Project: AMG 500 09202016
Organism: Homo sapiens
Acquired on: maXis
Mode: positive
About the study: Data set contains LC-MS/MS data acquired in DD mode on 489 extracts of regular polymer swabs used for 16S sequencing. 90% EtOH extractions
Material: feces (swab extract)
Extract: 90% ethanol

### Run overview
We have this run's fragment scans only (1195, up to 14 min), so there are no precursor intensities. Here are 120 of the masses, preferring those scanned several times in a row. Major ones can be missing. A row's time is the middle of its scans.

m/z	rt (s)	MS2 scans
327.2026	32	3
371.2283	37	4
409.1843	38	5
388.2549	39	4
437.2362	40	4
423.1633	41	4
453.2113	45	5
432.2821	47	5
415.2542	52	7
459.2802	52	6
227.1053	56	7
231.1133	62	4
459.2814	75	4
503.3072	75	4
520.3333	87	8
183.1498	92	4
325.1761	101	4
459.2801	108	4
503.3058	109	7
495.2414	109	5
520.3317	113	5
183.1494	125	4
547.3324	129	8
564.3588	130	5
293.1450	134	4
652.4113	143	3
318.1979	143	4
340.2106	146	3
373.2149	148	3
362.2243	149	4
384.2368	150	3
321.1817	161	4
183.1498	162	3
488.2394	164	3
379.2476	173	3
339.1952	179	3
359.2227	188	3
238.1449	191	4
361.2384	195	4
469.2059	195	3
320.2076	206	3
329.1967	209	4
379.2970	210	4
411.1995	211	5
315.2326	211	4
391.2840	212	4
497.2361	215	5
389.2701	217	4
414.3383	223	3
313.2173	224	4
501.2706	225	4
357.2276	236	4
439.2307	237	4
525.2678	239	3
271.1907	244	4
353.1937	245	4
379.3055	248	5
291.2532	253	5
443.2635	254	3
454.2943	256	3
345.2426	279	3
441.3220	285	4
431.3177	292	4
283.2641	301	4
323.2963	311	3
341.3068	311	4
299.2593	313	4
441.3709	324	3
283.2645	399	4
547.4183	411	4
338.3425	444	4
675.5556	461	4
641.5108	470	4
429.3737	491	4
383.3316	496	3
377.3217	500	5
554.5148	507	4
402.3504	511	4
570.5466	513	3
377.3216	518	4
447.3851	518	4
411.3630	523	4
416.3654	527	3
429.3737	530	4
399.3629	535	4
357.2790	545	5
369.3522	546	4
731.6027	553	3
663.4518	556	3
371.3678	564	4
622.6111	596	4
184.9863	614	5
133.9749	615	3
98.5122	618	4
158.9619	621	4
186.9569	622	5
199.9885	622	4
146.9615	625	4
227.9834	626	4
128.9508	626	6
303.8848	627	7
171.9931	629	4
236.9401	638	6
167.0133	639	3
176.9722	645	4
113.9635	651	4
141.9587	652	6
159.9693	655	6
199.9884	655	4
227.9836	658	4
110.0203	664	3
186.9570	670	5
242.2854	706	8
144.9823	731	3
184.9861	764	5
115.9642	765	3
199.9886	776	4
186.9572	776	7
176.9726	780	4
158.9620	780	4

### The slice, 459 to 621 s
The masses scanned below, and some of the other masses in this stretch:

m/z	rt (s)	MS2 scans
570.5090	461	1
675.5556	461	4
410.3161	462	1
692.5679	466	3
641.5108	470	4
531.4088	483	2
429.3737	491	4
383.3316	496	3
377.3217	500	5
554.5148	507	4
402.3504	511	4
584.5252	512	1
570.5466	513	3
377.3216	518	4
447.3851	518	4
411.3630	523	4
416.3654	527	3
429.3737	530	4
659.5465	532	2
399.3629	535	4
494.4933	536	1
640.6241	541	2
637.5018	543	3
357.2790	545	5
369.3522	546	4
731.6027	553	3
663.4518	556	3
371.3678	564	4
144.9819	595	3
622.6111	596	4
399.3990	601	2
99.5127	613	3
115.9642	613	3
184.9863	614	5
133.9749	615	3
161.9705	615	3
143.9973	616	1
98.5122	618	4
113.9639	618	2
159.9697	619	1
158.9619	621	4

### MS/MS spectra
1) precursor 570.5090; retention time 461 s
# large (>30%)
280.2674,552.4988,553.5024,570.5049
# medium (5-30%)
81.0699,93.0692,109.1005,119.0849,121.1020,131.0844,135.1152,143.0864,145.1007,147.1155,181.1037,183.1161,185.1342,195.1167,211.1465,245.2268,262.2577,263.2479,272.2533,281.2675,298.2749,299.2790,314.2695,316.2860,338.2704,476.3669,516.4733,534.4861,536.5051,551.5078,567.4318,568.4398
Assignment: A weak lead: Cer 34:1;O4, C34H67NO5, [M+H]+.
Peak formulas, by exact mass: 81.0699 C6H9+; 93.0692 C7H9+; 109.1005 C8H13+; 119.0849 C9H11+; 121.1020 C9H13+; 131.0844 C10H11+; 135.1152 C10H15+; 143.0864 C11H11+; 145.1007 C11H13+; 147.1155 C11H15+; 183.1161 C14H15+; 185.1342 C14H17+; 195.1167 C15H15+; 211.1465 C16H19+; 245.2268 C18H29+; 298.2749 C18H36NO2+; 314.2695 C18H36NO3+; 316.2860 C18H38NO3+; 516.4733 C34H62NO2+; 534.4861 C34H64NO3+; 552.4988 C34H66NO4+; 570.5049 C34H68NO5+ (precursor)

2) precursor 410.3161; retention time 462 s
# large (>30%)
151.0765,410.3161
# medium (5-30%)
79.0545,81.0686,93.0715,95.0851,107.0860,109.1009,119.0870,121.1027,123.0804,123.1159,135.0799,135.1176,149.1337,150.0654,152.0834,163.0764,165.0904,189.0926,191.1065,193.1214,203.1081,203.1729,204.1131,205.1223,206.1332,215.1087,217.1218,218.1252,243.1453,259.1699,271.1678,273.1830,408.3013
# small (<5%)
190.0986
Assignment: Level 4: C28H42O2+.
Peak formulas, by exact mass: 79.0545 C6H7+; 81.0686 C6H9+; 93.0715 C7H9+; 95.0851 C7H11+; 107.0860 C8H11+; 109.1009 C8H13+; 119.0870 C9H11+; 121.1027 C9H13+; 123.0804 C8H11O+; 123.1159 C9H15+; 135.0799 C9H11O+; 135.1176 C10H15+; 149.1337 C11H17+; 151.0765 C9H11O2+; 163.0764 C10H11O2+; 165.0904 C10H13O2+; 189.0926 C12H13O2+; 191.1065 C12H15O2+; 193.1214 C12H17O2+; 203.1081 C13H15O2+; 205.1223 C13H17O2+; 215.1087 C14H15O2+; 217.1218 C14H17O2+; 259.1699 C17H23O2+; 271.1678 C18H23O2+; 273.1830 C18H25O2+; 410.3161 C28H42O2+ (precursor)

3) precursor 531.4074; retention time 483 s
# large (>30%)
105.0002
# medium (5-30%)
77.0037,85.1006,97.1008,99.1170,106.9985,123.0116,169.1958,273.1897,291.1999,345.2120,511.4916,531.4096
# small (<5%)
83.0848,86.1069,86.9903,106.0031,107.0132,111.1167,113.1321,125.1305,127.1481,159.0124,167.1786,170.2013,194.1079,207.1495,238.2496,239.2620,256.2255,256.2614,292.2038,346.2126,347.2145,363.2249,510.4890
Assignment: C30H59O5S+; most likely C30H58O5S as [M+H]+. No structure assigned. Likely class: Carboxylic acids and derivatives.
Peak formulas, by exact mass: 83.0848 C6H11+; 85.1006 C6H13+; 97.1008 C7H13+; 99.1170 C7H15+; 105.0002 C3H5O2S+; 106.9985 C2H3O5+; 111.1167 C8H15+; 123.0116 C3H7O3S+; 169.1958 C12H25+; 273.1897 C15H29O2S+; 291.1999 C15H31O3S+; 345.2120 C18H33O4S+; 531.4096 C30H59O5S+ (precursor)

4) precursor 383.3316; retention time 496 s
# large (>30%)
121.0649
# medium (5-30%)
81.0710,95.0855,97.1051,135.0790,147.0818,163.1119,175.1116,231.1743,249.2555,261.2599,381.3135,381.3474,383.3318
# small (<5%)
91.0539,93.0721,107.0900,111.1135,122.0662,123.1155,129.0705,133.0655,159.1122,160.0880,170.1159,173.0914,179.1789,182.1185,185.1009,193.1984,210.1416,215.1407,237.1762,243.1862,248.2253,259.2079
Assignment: The ion is C27H43O+.
Peak formulas, by exact mass: 81.0710 C6H9+; 95.0855 C7H11+; 121.0649 C8H9O+; 133.0655 C9H9O+; 135.0790 C9H11O+; 147.0818 C10H11O+; 163.1119 C11H15O+; 175.1116 C12H15O+; 179.1789 C13H23+; 231.1743 C16H23O+; 249.2555 C18H33+; 261.2599 C19H33+; 383.3318 C27H43O+ (precursor)

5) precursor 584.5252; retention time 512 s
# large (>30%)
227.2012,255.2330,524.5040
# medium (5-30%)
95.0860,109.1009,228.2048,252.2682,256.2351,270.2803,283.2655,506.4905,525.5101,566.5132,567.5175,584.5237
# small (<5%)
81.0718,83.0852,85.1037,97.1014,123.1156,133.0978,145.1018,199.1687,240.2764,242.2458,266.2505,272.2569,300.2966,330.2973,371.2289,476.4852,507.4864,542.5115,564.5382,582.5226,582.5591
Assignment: Ion formula probably C35H70NO5+.
Peak formulas, by exact mass: 95.0860 C7H11+; 109.1009 C8H13+; 227.2012 C14H27O2+; 252.2682 C17H34N+; 255.2330 C16H31O2+; 270.2803 C17H36NO+; 283.2655 C18H35O2+; 506.4905 C33H64NO2+; 524.5040 C33H66NO3+; 566.5132 C35H68NO4+; 584.5237 C35H70NO5+ (precursor)

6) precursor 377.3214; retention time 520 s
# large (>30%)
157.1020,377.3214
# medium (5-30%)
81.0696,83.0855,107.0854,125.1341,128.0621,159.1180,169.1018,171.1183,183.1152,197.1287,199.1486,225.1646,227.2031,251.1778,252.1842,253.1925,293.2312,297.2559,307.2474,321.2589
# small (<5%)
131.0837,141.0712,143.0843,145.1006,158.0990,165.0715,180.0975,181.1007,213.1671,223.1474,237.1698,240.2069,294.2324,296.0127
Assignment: The ion is C28H41+. Likely class: Steroids and steroid derivatives.
Peak formulas, by exact mass: 81.0696 C6H9+; 83.0855 C6H11+; 107.0854 C8H11+; 125.1341 C9H17+; 141.0712 C11H9+; 143.0843 C11H11+; 145.1006 C11H13+; 157.1020 C12H13+; 159.1180 C12H15+; 165.0715 C13H9+; 169.1018 C13H13+; 171.1183 C13H15+; 181.1007 C14H13+; 183.1152 C14H15+; 199.1486 C15H19+; 223.1474 C17H19+; 225.1646 C17H21+; 251.1778 C19H23+; 253.1925 C19H25+; 297.2559 C22H33+; 321.2589 C24H33+; 377.3214 C28H41+ (precursor)

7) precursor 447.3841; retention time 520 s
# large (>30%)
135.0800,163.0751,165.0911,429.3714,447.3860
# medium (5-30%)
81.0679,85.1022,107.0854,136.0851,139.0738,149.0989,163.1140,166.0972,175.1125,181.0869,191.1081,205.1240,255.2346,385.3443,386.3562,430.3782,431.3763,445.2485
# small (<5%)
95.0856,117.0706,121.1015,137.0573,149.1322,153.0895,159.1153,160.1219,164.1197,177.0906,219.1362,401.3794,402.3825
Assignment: The ion is C29H51O3+. Likely class: Prenol lipids.
Peak formulas, by exact mass: 85.1022 C6H13+; 107.0854 C8H11+; 135.0800 C9H11O+; 139.0738 C8H11O2+; 149.1322 C11H17+; 159.1153 C12H15+; 163.0751 C10H11O2+; 165.0911 C10H13O2+; 175.1125 C12H15O+; 177.0906 C11H13O2+; 181.0869 C10H13O3+; 191.1081 C12H15O2+; 205.1240 C13H17O2+; 255.2346 C16H31O2+; 385.3443 C27H45O+; 401.3794 C28H49O+; 429.3714 C29H49O2+; 447.3860 C29H51O3+ (precursor)

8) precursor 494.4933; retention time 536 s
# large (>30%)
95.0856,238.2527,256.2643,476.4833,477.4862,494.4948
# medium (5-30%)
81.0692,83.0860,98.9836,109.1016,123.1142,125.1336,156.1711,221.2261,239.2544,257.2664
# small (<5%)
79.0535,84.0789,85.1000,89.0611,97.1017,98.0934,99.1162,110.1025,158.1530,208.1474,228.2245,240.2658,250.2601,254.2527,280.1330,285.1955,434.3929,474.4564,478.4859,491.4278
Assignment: Ion formula probably C32H64NO2+.
Peak formulas, by exact mass: 81.0692 C6H9+; 83.0860 C6H11+; 95.0856 C7H11+; 109.1016 C8H13+; 125.1336 C9H17+; 221.2261 C16H29+; 238.2527 C16H32N+; 256.2643 C16H34NO+; 476.4833 C32H62NO+; 494.4948 C32H64NO2+ (precursor)

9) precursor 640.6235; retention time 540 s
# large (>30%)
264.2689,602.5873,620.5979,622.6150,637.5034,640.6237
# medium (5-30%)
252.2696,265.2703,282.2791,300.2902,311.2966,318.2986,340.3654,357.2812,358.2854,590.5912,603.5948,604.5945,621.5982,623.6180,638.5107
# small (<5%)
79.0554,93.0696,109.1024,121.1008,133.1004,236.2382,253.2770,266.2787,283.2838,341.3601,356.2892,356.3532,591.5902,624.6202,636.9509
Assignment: A weak lead: Cer 40:0;O3, C40H81NO4, [M+H]+.
Peak formulas, by exact mass: 236.2382 C16H30N+; 252.2696 C17H34N+; 264.2689 C18H34N+; 282.2791 C18H36NO+; 300.2902 C18H38NO2+; 311.2966 C20H39O2+; 318.2986 C18H40NO3+; 356.3532 C22H46NO2+; 590.5912 C39H76NO2+; 622.6150 C40H80NO3+; 640.6237 C40H82NO4+ (precursor)

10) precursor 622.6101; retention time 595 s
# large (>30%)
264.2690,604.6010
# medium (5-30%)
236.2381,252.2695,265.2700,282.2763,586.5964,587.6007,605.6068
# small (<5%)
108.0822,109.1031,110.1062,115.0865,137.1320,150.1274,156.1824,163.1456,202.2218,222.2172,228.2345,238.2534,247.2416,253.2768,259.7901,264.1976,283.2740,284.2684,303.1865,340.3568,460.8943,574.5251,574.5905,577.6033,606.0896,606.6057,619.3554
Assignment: C40H80NO3+; most likely C40H79NO3 as [M+H]+. No structure assigned. Likely class: Sphingolipids.
Peak formulas, by exact mass: 236.2381 C16H30N+; 252.2695 C17H34N+; 264.2690 C18H34N+; 282.2763 C18H36NO+; 586.5964 C40H76NO+; 604.6010 C40H78NO2+

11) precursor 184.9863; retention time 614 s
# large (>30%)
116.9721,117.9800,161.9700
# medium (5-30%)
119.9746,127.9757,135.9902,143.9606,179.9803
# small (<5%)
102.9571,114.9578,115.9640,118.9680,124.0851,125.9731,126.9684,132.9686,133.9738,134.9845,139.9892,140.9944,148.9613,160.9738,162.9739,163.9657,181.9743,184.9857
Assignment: Reads as inorganic or metal-containing ion.

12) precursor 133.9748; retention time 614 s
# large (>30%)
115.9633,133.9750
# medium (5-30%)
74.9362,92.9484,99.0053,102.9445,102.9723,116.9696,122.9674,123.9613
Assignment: Reads as inorganic or metal-containing ion.

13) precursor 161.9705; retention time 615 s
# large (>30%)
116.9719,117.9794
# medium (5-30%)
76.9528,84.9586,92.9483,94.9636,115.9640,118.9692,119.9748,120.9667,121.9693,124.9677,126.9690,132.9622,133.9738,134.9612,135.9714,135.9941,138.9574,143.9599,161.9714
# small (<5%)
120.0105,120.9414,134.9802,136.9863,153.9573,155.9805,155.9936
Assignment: Reads as inorganic or metal-containing ion.

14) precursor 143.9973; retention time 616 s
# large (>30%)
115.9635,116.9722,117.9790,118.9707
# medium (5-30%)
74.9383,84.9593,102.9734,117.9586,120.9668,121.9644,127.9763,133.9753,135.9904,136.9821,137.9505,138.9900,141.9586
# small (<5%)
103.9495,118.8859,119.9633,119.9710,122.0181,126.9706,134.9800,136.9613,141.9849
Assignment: Reads as inorganic or metal-containing ion.

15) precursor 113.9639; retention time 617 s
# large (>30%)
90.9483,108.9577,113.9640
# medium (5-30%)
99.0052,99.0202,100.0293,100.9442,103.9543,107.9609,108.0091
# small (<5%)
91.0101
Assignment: Reads as inorganic or metal-containing ion.

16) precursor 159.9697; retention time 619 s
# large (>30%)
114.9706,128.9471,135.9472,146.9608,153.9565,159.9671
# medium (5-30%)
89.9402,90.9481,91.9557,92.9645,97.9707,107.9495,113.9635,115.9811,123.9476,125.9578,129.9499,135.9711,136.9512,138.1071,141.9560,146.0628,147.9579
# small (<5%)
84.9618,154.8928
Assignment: Reads as inorganic or metal-containing ion.

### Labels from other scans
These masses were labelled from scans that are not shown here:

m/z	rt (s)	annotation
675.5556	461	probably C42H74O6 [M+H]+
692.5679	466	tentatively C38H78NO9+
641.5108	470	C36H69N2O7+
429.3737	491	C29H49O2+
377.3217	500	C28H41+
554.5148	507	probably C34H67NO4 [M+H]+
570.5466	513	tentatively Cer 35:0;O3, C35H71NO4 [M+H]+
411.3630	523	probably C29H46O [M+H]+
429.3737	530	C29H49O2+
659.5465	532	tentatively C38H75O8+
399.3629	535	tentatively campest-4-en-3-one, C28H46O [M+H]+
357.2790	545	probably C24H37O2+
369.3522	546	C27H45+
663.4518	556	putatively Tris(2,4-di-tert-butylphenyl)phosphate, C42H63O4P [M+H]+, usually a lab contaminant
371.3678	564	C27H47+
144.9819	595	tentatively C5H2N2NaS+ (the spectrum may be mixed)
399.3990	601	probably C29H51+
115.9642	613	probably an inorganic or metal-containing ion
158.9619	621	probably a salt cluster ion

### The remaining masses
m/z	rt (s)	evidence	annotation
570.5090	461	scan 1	tentatively Cer 34:1;O4, C34H67NO5 [M+H]+
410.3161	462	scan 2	C28H42O2+
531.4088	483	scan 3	probably C30H58O5S [M+H]+
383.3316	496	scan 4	C27H43O+
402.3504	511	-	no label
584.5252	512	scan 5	tentatively C35H70NO5+
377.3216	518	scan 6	C28H41+
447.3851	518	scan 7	C29H51O3+
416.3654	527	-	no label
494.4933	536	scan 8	tentatively C32H64NO2+
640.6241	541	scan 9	tentatively Cer 40:0;O3, C40H81NO4 [M+H]+
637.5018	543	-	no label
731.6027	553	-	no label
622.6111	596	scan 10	probably C40H79NO3 [M+H]+
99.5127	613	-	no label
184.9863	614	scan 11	probably an inorganic or metal-containing ion
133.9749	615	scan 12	probably an inorganic or metal-containing ion
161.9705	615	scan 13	probably an inorganic or metal-containing ion
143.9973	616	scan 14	probably an inorganic or metal-containing ion
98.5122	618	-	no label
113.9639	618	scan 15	probably an inorganic or metal-containing ion
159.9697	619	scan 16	probably an inorganic or metal-containing ion